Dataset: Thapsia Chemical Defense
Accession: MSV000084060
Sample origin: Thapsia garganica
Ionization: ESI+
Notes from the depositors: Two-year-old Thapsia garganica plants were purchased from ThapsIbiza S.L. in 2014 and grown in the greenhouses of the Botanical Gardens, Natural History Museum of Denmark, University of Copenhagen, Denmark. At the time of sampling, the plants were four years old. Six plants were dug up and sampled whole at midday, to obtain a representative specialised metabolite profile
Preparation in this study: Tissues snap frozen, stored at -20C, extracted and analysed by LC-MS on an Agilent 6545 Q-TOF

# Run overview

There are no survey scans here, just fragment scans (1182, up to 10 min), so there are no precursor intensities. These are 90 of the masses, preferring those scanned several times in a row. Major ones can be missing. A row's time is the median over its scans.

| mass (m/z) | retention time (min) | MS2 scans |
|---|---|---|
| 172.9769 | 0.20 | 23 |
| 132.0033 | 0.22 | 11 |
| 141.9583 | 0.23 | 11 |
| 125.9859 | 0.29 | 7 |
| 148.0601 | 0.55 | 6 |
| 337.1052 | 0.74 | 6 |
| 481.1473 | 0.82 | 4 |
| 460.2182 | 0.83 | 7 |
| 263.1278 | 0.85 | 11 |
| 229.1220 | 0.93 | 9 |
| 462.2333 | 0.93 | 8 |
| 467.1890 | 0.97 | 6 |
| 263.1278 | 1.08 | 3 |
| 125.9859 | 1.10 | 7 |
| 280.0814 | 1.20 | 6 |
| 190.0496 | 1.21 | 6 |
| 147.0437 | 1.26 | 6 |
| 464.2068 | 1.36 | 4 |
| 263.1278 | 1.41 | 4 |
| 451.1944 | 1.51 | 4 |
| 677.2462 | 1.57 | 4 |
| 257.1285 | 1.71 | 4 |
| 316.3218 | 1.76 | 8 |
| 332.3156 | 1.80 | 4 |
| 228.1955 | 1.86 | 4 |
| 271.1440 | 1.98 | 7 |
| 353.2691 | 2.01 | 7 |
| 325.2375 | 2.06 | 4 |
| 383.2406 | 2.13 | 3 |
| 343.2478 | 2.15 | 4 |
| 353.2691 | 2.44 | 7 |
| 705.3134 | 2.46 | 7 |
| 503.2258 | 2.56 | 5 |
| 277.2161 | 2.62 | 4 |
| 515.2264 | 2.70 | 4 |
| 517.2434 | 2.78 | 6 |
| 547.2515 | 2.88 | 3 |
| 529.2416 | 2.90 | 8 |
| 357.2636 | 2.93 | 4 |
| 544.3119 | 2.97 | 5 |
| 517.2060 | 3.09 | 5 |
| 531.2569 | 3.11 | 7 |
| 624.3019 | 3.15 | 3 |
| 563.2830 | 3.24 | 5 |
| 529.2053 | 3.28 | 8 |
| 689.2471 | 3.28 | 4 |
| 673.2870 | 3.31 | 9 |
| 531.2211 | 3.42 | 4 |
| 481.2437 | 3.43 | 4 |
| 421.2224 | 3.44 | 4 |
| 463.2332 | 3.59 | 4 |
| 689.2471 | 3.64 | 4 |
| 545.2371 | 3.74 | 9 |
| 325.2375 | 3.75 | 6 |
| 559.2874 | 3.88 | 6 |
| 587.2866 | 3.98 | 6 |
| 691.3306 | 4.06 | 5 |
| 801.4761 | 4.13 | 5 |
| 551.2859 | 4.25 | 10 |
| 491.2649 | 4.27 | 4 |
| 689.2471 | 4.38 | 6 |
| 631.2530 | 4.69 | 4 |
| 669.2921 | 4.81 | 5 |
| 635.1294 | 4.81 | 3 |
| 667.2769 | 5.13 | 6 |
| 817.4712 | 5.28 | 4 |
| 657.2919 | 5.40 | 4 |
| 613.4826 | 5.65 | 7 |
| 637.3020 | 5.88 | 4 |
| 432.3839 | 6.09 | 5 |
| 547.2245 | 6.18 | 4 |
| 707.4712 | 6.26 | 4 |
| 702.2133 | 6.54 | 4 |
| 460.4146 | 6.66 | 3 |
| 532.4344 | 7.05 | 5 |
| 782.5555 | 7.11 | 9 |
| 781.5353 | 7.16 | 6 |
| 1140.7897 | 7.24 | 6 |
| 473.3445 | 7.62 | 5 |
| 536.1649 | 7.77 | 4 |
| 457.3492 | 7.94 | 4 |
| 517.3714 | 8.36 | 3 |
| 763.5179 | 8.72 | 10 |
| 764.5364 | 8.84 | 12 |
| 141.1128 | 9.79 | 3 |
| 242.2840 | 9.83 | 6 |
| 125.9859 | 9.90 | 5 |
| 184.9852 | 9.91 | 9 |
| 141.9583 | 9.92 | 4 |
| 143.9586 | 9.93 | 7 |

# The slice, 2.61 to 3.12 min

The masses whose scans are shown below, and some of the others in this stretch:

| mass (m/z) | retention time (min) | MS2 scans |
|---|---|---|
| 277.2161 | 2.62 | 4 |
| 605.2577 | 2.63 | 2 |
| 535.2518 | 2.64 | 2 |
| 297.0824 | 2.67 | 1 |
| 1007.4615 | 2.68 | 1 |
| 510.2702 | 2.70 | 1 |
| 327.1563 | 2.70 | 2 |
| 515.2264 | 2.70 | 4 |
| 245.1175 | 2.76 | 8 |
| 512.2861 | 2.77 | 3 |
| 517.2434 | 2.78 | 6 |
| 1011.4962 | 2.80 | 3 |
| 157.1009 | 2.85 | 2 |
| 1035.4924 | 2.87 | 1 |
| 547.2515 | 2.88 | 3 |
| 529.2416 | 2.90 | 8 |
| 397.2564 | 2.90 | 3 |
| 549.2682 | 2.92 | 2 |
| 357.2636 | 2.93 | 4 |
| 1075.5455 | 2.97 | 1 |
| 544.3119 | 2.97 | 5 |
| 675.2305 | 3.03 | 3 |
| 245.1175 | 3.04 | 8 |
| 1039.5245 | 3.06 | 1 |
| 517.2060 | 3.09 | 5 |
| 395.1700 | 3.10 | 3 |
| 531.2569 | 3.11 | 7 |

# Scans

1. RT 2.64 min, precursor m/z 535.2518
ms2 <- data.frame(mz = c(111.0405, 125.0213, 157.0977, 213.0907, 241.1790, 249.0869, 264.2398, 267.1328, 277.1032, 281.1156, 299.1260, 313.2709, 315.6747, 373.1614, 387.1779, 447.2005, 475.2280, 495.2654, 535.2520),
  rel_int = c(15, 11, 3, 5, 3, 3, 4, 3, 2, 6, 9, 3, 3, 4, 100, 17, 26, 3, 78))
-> Tentative composition C26H40NaO10+. Estimated probability 0.82.
Peak formulas, by exact mass:
  535.2520: precursor
  475.2280: C24H36NaO8+ (C2H4O2 lost)
  447.2005: C24H31O8+
  387.1779: C20H28NaO6+
  373.1614: C19H26NaO6+
  299.1260: C16H20NaO4+
  213.0907: C14H13O2+
  125.0213: C4H6NaO3+
  111.0405: C4H8NaO2+

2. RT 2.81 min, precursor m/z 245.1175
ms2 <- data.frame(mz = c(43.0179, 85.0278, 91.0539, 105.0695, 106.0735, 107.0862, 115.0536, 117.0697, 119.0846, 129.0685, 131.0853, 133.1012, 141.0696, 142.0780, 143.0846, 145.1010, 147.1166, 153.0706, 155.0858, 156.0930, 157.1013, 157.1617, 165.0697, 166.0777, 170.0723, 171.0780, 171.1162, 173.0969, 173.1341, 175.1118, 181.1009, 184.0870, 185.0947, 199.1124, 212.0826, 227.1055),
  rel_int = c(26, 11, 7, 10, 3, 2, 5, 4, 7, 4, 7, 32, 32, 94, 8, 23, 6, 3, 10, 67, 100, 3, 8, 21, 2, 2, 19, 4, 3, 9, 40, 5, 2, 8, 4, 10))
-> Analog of Pterosin A (Cc1cc2c(c(C)c1CCO)C(=O)C(C)(CO)C2); mass difference -4.0313, -H4. So [M+H]+ of C15H16O3. The scaffold is a hypothesis.
Peak formulas, by exact mass:
  199.1124: C14H15O+ (CH2O2 lost)
  185.0947: C13H13O+ (C2H4O2 lost)
  181.1009: C14H13+ (CH2O2 + H2O lost)
  171.1162: C13H15+ (C2H2O3 lost)
  166.0777: C13H10+•
  165.0697: C13H9+
  157.1013: C12H13+ (C3H4O3 lost)
  156.0930: C12H12+•
  155.0858: C12H11+ (C3H6O3 lost)
  145.1010: C11H13+
  143.0846: C11H11+
  142.0780: C11H10+•
  141.0696: C11H9+
  133.1012: C10H13+
  131.0853: C10H11+
  129.0685: C10H9+
  119.0846: C9H11+
  115.0536: C9H7+
  105.0695: C8H9+
  91.0539: C7H7+

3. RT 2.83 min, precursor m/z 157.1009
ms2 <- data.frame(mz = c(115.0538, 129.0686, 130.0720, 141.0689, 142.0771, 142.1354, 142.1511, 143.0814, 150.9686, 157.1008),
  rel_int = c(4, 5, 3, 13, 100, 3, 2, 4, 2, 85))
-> The ion is C12H13+. Estimated probability 1.00.
Peak formulas, by exact mass:
  157.1008: precursor
  142.0771: C11H10+•
  141.0689: C11H9+ (CH4 lost)
  129.0686: C10H9+ (C2H4 lost)

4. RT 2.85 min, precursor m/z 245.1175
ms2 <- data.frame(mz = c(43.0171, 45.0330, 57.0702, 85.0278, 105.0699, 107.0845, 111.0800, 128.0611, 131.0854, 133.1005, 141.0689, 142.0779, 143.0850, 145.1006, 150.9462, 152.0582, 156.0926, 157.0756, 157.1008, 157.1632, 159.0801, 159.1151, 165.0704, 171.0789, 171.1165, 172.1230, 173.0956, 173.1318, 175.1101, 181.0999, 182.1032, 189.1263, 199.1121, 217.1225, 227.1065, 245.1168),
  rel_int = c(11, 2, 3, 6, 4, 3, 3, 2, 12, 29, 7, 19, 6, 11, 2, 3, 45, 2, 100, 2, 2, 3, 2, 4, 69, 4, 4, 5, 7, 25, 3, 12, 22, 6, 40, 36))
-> The ion is C15H17O3+. Estimated probability 1.00.
Peak formulas, by exact mass:
  245.1168: precursor
  227.1065: C15H15O2+ (H2O lost)
  217.1225: C14H17O2+ (CO lost)
  199.1121: C14H15O+ (CH2O2 lost)
  189.1263: C13H17O+ (C2O2 lost)
  181.0999: C14H13+ (CH2O2 + H2O lost)
  175.1101: C12H15O+ (C3H2O2 lost)
  173.1318: C13H17+ (C2O3 lost)
  171.1165: C13H15+ (C2H2O3 lost)
  171.0789: C12H11O+ (C3H6O2 lost)
  157.1008: C12H13+ (C3H4O3 lost)
  156.0926: C12H12+•
  145.1006: C11H13+
  143.0850: C11H11+
  142.0779: C11H10+•
  141.0689: C11H9+
  133.1005: C10H13+
  131.0854: C10H11+
  105.0699: C8H9+
  85.0278: C4H5O2+
  43.0171: C2H3O+

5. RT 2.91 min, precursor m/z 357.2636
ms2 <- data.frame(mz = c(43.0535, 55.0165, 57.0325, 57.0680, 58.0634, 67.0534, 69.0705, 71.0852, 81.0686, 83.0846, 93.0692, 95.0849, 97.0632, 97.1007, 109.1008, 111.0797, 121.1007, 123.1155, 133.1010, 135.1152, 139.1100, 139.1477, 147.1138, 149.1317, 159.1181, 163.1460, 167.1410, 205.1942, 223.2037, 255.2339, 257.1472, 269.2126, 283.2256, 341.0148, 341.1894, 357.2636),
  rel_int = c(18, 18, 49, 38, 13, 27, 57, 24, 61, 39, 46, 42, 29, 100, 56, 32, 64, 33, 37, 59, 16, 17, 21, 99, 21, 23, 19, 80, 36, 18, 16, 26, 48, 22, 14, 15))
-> The ion is C20H37O5+. Estimated probability 0.90.
Peak formulas, by exact mass:
  357.2636: precursor
  283.2256: C17H31O3+ (C3H6O2 lost)
  223.2037: C15H27O+
  205.1942: C15H25+
  149.1317: C11H17+
  139.1477: C10H19+
  139.1100: C9H15O+
  135.1152: C10H15+
  133.1010: C10H13+
  123.1155: C9H15+
  121.1007: C9H13+
  111.0797: C7H11O+
  109.1008: C8H13+
  97.1007: C7H13+
  97.0632: C6H9O+
  95.0849: C7H11+
  93.0692: C7H9+
  83.0846: C6H11+
  81.0686: C6H9+
  71.0852: C5H11+
  69.0705: C5H9+
  67.0534: C5H7+
  57.0325: C3H5O+
  55.0165: C3H3O+
  43.0535: C3H7+

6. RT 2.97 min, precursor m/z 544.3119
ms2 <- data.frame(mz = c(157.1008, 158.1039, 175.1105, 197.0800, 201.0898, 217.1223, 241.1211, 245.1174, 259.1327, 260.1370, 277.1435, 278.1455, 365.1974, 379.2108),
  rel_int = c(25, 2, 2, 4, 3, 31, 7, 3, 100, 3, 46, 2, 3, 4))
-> Likely formula C27H42O10 ([M+NH4]+, ion C27H46NO10+). Estimated probability 0.96.
Peak formulas, by exact mass:
  277.1435: C16H21O4+
  259.1327: C16H19O3+
  241.1211: C16H17O2+
  217.1223: C14H17O2+
  157.1008: C12H13+

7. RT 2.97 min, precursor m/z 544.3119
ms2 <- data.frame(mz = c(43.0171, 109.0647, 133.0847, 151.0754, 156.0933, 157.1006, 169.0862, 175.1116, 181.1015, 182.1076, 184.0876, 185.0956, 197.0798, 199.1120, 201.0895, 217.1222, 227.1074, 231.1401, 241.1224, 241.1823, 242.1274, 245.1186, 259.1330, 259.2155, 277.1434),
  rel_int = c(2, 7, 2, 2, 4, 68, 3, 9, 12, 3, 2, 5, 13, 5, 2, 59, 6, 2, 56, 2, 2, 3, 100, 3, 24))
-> Likely formula C27H42O10 ([M+NH4]+, ion C27H46NO10+). Estimated probability 0.95.
Peak formulas, by exact mass:
  277.1434: C16H21O4+
  259.1330: C16H19O3+
  241.1224: C16H17O2+
  227.1074: C15H15O2+
  217.1222: C14H17O2+
  199.1120: C14H15O+
  197.0798: C10H13O4+
  185.0956: C13H13O+
  181.1015: C14H13+
  175.1116: C12H15O+
  157.1006: C12H13+
  109.0647: C7H9O+

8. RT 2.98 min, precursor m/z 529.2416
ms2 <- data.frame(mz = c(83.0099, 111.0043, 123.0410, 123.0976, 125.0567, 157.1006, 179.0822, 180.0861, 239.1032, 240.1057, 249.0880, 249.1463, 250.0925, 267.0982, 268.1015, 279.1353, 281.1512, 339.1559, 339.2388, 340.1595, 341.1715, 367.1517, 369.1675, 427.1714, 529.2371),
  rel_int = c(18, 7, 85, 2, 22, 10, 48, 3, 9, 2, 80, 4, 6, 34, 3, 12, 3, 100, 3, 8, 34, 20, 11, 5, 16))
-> Tentative composition C27H38NaO9+. Estimated probability 0.57.
Peak formulas, by exact mass:
  529.2371: precursor
  367.1517: C20H24NaO5+
  267.0982: C15H16NaO3+
  249.0880: C15H14NaO2+
  239.1032: C14H16NaO2+
  157.1006: C12H13+
  125.0567: C5H10NaO2+
  123.0410: C5H8NaO2+
  111.0043: C3H4NaO3+
  83.0099: C2H4NaO2+
Possible structures for C27H38O9 [M+Na]+ (probability):
  CC=C(C)C(=O)OC1C=C(C)C2C3OC(=O)C(C)(O)C3C(OC(=O)C(C)CC)CC(C)(OC(C)=O)C12, p=0.21
  none of these, p=0.79

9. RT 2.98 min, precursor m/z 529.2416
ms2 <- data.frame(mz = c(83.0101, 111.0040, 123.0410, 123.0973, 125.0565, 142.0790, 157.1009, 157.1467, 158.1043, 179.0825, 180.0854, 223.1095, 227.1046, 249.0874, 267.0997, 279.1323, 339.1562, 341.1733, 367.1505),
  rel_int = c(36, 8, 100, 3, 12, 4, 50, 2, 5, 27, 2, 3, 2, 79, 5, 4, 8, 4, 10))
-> Tentative composition C27H38NaO9+. Estimated probability 0.57.
Peak formulas, by exact mass:
  367.1505: C20H24NaO5+
  249.0874: C15H14NaO2+
  157.1009: C12H13+
  125.0565: C5H10NaO2+
  123.0410: C5H8NaO2+
  111.0040: C3H4NaO3+
  83.0101: C2H4NaO2+
Possible structures for C27H38O9 [M+Na]+ (probability):
  CC=C(C)C(=O)OC1C=C(C)C2C3OC(=O)C(C)(O)C3C(OC(=O)C(C)CC)CC(C)(OC(C)=O)C12, p=0.21
  none of these, p=0.79

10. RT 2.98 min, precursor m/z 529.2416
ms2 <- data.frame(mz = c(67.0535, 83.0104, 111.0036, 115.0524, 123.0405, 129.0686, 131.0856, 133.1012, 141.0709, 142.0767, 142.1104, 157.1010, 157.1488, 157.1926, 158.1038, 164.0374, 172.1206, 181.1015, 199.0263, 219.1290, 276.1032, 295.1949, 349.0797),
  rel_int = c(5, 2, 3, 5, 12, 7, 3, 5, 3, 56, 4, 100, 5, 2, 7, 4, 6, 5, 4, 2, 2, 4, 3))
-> Likely formula C27H38O9 ([M+Na]+, ion C27H38NaO9+). This scan alone may not settle the call. Estimated probability 0.77.
Peak formulas, by exact mass:
  181.1015: C14H13+
  157.1010: C12H13+
  142.0767: C11H10+•
  133.1012: C10H13+
  129.0686: C10H9+
  123.0405: C5H8NaO2+
  67.0535: C5H7+
Possible structures for C27H38O9 [M+Na]+ (probability):
  CC=C(C)C(=O)OC1C=C(C)C2C3OC(=O)C(C)(O)C3C(OC(=O)C(C)CC)CC(C)(OC(C)=O)C12, p=0.10
  CC=C(C)C(=O)OC1CC2C(=C1C)C1OC(=O)C(C)(O)C1C(OC(=O)C(C)CC)CC2(C)OC(C)=O, p=0.04
  none of these, p=0.86

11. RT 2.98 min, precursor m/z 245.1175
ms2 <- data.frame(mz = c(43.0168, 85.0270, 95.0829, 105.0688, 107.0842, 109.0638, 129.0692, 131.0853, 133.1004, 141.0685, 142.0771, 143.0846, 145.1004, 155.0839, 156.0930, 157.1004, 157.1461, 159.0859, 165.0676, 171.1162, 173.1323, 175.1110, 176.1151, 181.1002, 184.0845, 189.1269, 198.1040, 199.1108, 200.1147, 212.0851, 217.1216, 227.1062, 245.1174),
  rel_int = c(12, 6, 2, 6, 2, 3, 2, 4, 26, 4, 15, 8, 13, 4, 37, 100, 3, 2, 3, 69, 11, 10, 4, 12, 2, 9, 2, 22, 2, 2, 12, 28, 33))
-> The ion is C15H17O3+. Estimated probability 1.00.
Peak formulas, by exact mass:
  245.1174: precursor
  227.1062: C15H15O2+ (H2O lost)
  217.1216: C14H17O2+ (CO lost)
  199.1108: C14H15O+ (CH2O2 lost)
  189.1269: C13H17O+ (C2O2 lost)
  181.1002: C14H13+ (CH2O2 + H2O lost)
  175.1110: C12H15O+ (C3H2O2 lost)
  173.1323: C13H17+ (C2O3 lost)
  171.1162: C13H15+ (C2H2O3 lost)
  157.1004: C12H13+ (C3H4O3 lost)
  156.0930: C12H12+•
  155.0839: C12H11+ (C3H6O3 lost)
  145.1004: C11H13+
  143.0846: C11H11+
  142.0771: C11H10+•
  141.0685: C11H9+
  133.1004: C10H13+
  105.0688: C8H9+
  85.0270: C4H5O2+
  43.0168: C2H3O+

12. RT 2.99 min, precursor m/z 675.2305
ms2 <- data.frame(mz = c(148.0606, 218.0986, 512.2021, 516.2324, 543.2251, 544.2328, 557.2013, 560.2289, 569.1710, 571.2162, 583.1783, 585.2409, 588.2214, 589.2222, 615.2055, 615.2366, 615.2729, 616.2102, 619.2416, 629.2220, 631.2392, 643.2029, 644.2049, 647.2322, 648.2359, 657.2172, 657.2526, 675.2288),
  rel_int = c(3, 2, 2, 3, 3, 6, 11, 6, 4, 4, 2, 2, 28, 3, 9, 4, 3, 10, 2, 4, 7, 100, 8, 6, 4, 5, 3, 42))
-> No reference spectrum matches. Formula candidates: C39H35N2O9+ 0.09. Neutral losses: CH4O to 643.2029.

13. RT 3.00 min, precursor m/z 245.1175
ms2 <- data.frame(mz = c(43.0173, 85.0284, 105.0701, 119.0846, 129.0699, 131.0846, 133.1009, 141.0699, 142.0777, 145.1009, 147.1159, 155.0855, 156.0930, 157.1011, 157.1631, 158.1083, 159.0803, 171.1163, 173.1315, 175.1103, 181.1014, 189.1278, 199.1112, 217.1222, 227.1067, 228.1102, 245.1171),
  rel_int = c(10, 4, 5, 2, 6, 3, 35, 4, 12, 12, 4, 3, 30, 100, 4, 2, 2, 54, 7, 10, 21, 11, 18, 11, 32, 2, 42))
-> The ion is C15H17O3+. Estimated probability 1.00.
Peak formulas, by exact mass:
  245.1171: precursor
  227.1067: C15H15O2+ (H2O lost)
  217.1222: C14H17O2+ (CO lost)
  199.1112: C14H15O+ (CH2O2 lost)
  189.1278: C13H17O+ (C2O2 lost)
  181.1014: C14H13+ (CH2O2 + H2O lost)
  175.1103: C12H15O+ (C3H2O2 lost)
  173.1315: C13H17+ (C2O3 lost)
  171.1163: C13H15+ (C2H2O3 lost)
  157.1011: C12H13+ (C3H4O3 lost)
  156.0930: C12H12+•
  145.1009: C11H13+
  142.0777: C11H10+•
  133.1009: C10H13+
  129.0699: C10H9+
  105.0701: C8H9+
  85.0284: C4H5O2+
  43.0173: C2H3O+

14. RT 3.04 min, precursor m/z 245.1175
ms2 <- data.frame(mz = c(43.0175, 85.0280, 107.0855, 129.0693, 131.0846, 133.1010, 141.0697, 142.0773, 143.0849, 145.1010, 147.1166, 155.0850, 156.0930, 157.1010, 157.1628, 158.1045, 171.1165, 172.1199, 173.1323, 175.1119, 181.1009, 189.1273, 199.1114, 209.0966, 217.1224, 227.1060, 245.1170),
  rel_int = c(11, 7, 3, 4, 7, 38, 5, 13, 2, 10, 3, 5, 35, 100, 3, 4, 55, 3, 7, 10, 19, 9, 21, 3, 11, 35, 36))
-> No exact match. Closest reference: 3-hydroxy-3,5a,9-trimethyl-3a,4,5,9b-tetrahydrobenzo[g][1]benzofuran-2,8-dione, CC1=C2C3OC(=O)C(C)(O)C3CCC2(C)C=CC1=O ([M+H]+ 263.1278), shifted by -18.0106 (-H2O). Ion formula C15H17O3+. The formula is firmer than the structure.
Peak formulas, by exact mass:
  245.1170: precursor
  227.1060: C15H15O2+ (H2O lost)
  217.1224: C14H17O2+ (CO lost)
  209.0966: C15H13O+ (2 H2O lost)
  199.1114: C14H15O+ (CH2O2 lost)
  189.1273: C13H17O+ (C2O2 lost)
  181.1009: C14H13+ (CH2O2 + H2O lost)
  175.1119: C12H15O+ (C3H2O2 lost)
  171.1165: C13H15+ (C2H2O3 lost)
  157.1010: C12H13+ (C3H4O3 lost)
  156.0930: C12H12+•
  155.0850: C12H11+ (C3H6O3 lost)
  147.1166: C11H15+ (C4H2O3 lost)
  145.1010: C11H13+
  143.0849: C11H11+
  142.0773: C11H10+•
  141.0697: C11H9+
  131.0846: C10H11+
  129.0693: C10H9+

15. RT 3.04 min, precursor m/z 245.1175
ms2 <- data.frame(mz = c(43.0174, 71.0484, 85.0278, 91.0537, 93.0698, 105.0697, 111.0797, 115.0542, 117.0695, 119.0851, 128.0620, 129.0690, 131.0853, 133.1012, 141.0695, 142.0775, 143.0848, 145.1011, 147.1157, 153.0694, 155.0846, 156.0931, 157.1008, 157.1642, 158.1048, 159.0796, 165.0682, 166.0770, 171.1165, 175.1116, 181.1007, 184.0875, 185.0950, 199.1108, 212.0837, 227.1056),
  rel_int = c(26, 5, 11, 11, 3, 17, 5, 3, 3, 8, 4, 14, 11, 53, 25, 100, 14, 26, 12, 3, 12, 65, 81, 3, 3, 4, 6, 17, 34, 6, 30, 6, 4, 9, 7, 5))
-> The ion is C15H17O3+. Estimated probability 1.00.
Peak formulas, by exact mass:
  227.1056: C15H15O2+ (H2O lost)
  199.1108: C14H15O+ (CH2O2 lost)
  181.1007: C14H13+ (CH2O2 + H2O lost)
  175.1116: C12H15O+ (C3H2O2 lost)
  171.1165: C13H15+ (C2H2O3 lost)
  166.0770: C13H10+•
  165.0682: C13H9+
  157.1008: C12H13+ (C3H4O3 lost)
  156.0931: C12H12+•
  155.0846: C12H11+ (C3H6O3 lost)
  147.1157: C11H15+ (C4H2O3 lost)
  145.1011: C11H13+
  143.0848: C11H11+
  142.0775: C11H10+•
  141.0695: C11H9+
  133.1012: C10H13+
  131.0853: C10H11+
  129.0690: C10H9+
  119.0851: C9H11+
  111.0797: C7H11O+
  105.0697: C8H9+
  91.0537: C7H7+
  85.0278: C4H5O2+
  71.0484: C4H7O+
  43.0174: C2H3O+

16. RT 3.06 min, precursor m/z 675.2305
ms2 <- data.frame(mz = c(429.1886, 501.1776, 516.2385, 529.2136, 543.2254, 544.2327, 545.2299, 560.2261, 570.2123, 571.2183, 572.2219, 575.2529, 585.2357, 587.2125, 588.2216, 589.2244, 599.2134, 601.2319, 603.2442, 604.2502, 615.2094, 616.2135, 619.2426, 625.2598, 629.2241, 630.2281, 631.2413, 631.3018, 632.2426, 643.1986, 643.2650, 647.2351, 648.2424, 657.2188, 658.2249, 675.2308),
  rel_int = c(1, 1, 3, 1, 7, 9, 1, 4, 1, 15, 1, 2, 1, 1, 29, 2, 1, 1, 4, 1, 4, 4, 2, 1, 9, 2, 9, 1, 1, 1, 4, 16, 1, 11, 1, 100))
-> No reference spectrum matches. Formula candidates: C37H36N2NaO9+ 0.27; C39H35N2O9+ 0.13; C33H40ClN2O11+ 0.12. Neutral losses: H2O to 657.2188, CO to 647.2351, CO2 to 631.2413, CH2O2 to 629.2241.

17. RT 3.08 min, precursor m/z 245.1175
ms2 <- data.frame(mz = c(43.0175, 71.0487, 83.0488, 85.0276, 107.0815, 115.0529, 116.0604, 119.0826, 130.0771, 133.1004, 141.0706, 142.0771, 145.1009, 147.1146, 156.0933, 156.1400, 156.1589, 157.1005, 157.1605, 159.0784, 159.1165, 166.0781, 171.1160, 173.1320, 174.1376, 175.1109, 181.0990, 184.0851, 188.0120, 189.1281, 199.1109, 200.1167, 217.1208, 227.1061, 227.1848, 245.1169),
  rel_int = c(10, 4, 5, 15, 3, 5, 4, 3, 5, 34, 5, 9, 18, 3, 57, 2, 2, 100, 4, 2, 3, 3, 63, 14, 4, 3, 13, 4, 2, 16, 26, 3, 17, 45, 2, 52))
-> The ion is C15H17O3+. Estimated probability 1.00.
Peak formulas, by exact mass:
  245.1169: precursor
  227.1061: C15H15O2+ (H2O lost)
  217.1208: C14H17O2+ (CO lost)
  199.1109: C14H15O+ (CH2O2 lost)
  181.0990: C14H13+ (CH2O2 + H2O lost)
  173.1320: C13H17+ (C2O3 lost)
  171.1160: C13H15+ (C2H2O3 lost)
  157.1005: C12H13+ (C3H4O3 lost)
  156.0933: C12H12+•
  145.1009: C11H13+
  133.1004: C10H13+
  115.0529: C9H7+
  85.0276: C4H5O2+
  83.0488: C5H7O+
  71.0487: C4H7O+
  43.0175: C2H3O+

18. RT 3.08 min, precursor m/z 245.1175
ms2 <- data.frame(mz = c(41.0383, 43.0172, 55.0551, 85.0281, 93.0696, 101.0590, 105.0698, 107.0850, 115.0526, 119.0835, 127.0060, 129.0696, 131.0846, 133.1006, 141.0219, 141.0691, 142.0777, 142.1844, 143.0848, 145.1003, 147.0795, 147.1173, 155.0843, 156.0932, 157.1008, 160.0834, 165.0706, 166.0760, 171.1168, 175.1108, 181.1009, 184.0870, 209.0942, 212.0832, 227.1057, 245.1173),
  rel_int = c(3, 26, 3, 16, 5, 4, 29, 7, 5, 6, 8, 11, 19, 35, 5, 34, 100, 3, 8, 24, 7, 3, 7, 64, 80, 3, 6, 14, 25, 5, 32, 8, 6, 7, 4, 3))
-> The ion is C15H17O3+. Estimated probability 1.00.
Peak formulas, by exact mass:
  245.1173: precursor
  209.0942: C15H13O+ (2 H2O lost)
  181.1009: C14H13+ (CH2O2 + H2O lost)
  175.1108: C12H15O+ (C3H2O2 lost)
  171.1168: C13H15+ (C2H2O3 lost)
  166.0760: C13H10+•
  157.1008: C12H13+ (C3H4O3 lost)
  156.0932: C12H12+•
  155.0843: C12H11+ (C3H6O3 lost)
  147.0795: C10H11O+ (C5H6O2 lost)
  145.1003: C11H13+
  143.0848: C11H11+
  142.0777: C11H10+•
  141.0691: C11H9+
  133.1006: C10H13+
  131.0846: C10H11+
  129.0696: C10H9+
  115.0526: C9H7+
  107.0850: C8H11+
  105.0698: C8H9+
  101.0590: C5H9O2+
  93.0696: C7H9+
  85.0281: C4H5O2+
  43.0172: C2H3O+

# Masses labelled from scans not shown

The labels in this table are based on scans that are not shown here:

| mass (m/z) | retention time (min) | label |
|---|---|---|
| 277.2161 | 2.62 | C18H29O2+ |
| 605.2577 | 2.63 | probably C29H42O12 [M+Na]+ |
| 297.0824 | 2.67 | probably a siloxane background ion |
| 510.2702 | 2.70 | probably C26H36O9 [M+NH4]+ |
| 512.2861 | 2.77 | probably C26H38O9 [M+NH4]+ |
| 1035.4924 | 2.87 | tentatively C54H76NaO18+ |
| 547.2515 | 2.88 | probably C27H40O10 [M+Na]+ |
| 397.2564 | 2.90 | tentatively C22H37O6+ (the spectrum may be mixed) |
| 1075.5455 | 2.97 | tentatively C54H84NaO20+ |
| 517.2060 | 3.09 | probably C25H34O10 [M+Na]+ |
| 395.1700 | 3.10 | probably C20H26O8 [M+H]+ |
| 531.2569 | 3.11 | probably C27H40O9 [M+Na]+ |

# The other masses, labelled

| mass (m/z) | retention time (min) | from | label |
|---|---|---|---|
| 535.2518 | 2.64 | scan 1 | tentatively C26H40NaO10+ |
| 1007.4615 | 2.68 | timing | probably [2M+Na]+ of the molecule that gives 510.2702 (C26H36O9) |
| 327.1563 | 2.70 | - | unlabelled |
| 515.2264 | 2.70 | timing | probably [M+Na]+ of the molecule that gives 510.2702 (C26H36O9) |
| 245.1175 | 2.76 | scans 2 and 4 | probably C15H16O3 [M+H]+ |
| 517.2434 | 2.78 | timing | probably [M+Na]+ of the molecule that gives 512.2861 (C26H38O9) |
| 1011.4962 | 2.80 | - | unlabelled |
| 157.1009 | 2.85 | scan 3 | C12H13+ |
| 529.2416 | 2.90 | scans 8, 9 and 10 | probably C27H38O9 [M+Na]+ |
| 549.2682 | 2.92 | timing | probably [M+Na]+ of the molecule that gives 544.3119 (C27H42O10) |
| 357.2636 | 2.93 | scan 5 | C20H37O5+ |
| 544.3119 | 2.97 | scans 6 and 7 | probably C27H42O10 [M+NH4]+ |
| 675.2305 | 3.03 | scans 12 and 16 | unlabelled |
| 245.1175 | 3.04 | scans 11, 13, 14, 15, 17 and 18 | C15H17O3+ |
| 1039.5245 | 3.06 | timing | probably [2M+Na]+ of the molecule that gives 531.2569 (C27H40O9) |

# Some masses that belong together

- At 2.70 min, 3 masses probably come from one molecule, C26H36O9: 510.2702 [M+NH4]+, 515.2264 [M+Na]+ and 1007.4615 [2M+Na]+.
- At 2.77 min, 2 masses probably come from one molecule, C26H38O9: 512.2861 [M+NH4]+ and 517.2434 [M+Na]+.
- At 2.97 min, 2 masses probably come from one molecule, C27H42O10: 544.3119 [M+NH4]+ and 549.2682 [M+Na]+.
- At 3.11 min, 2 masses probably come from one molecule, C27H40O9: 531.2569 [M+Na]+ and 1039.5245 [2M+Na]+.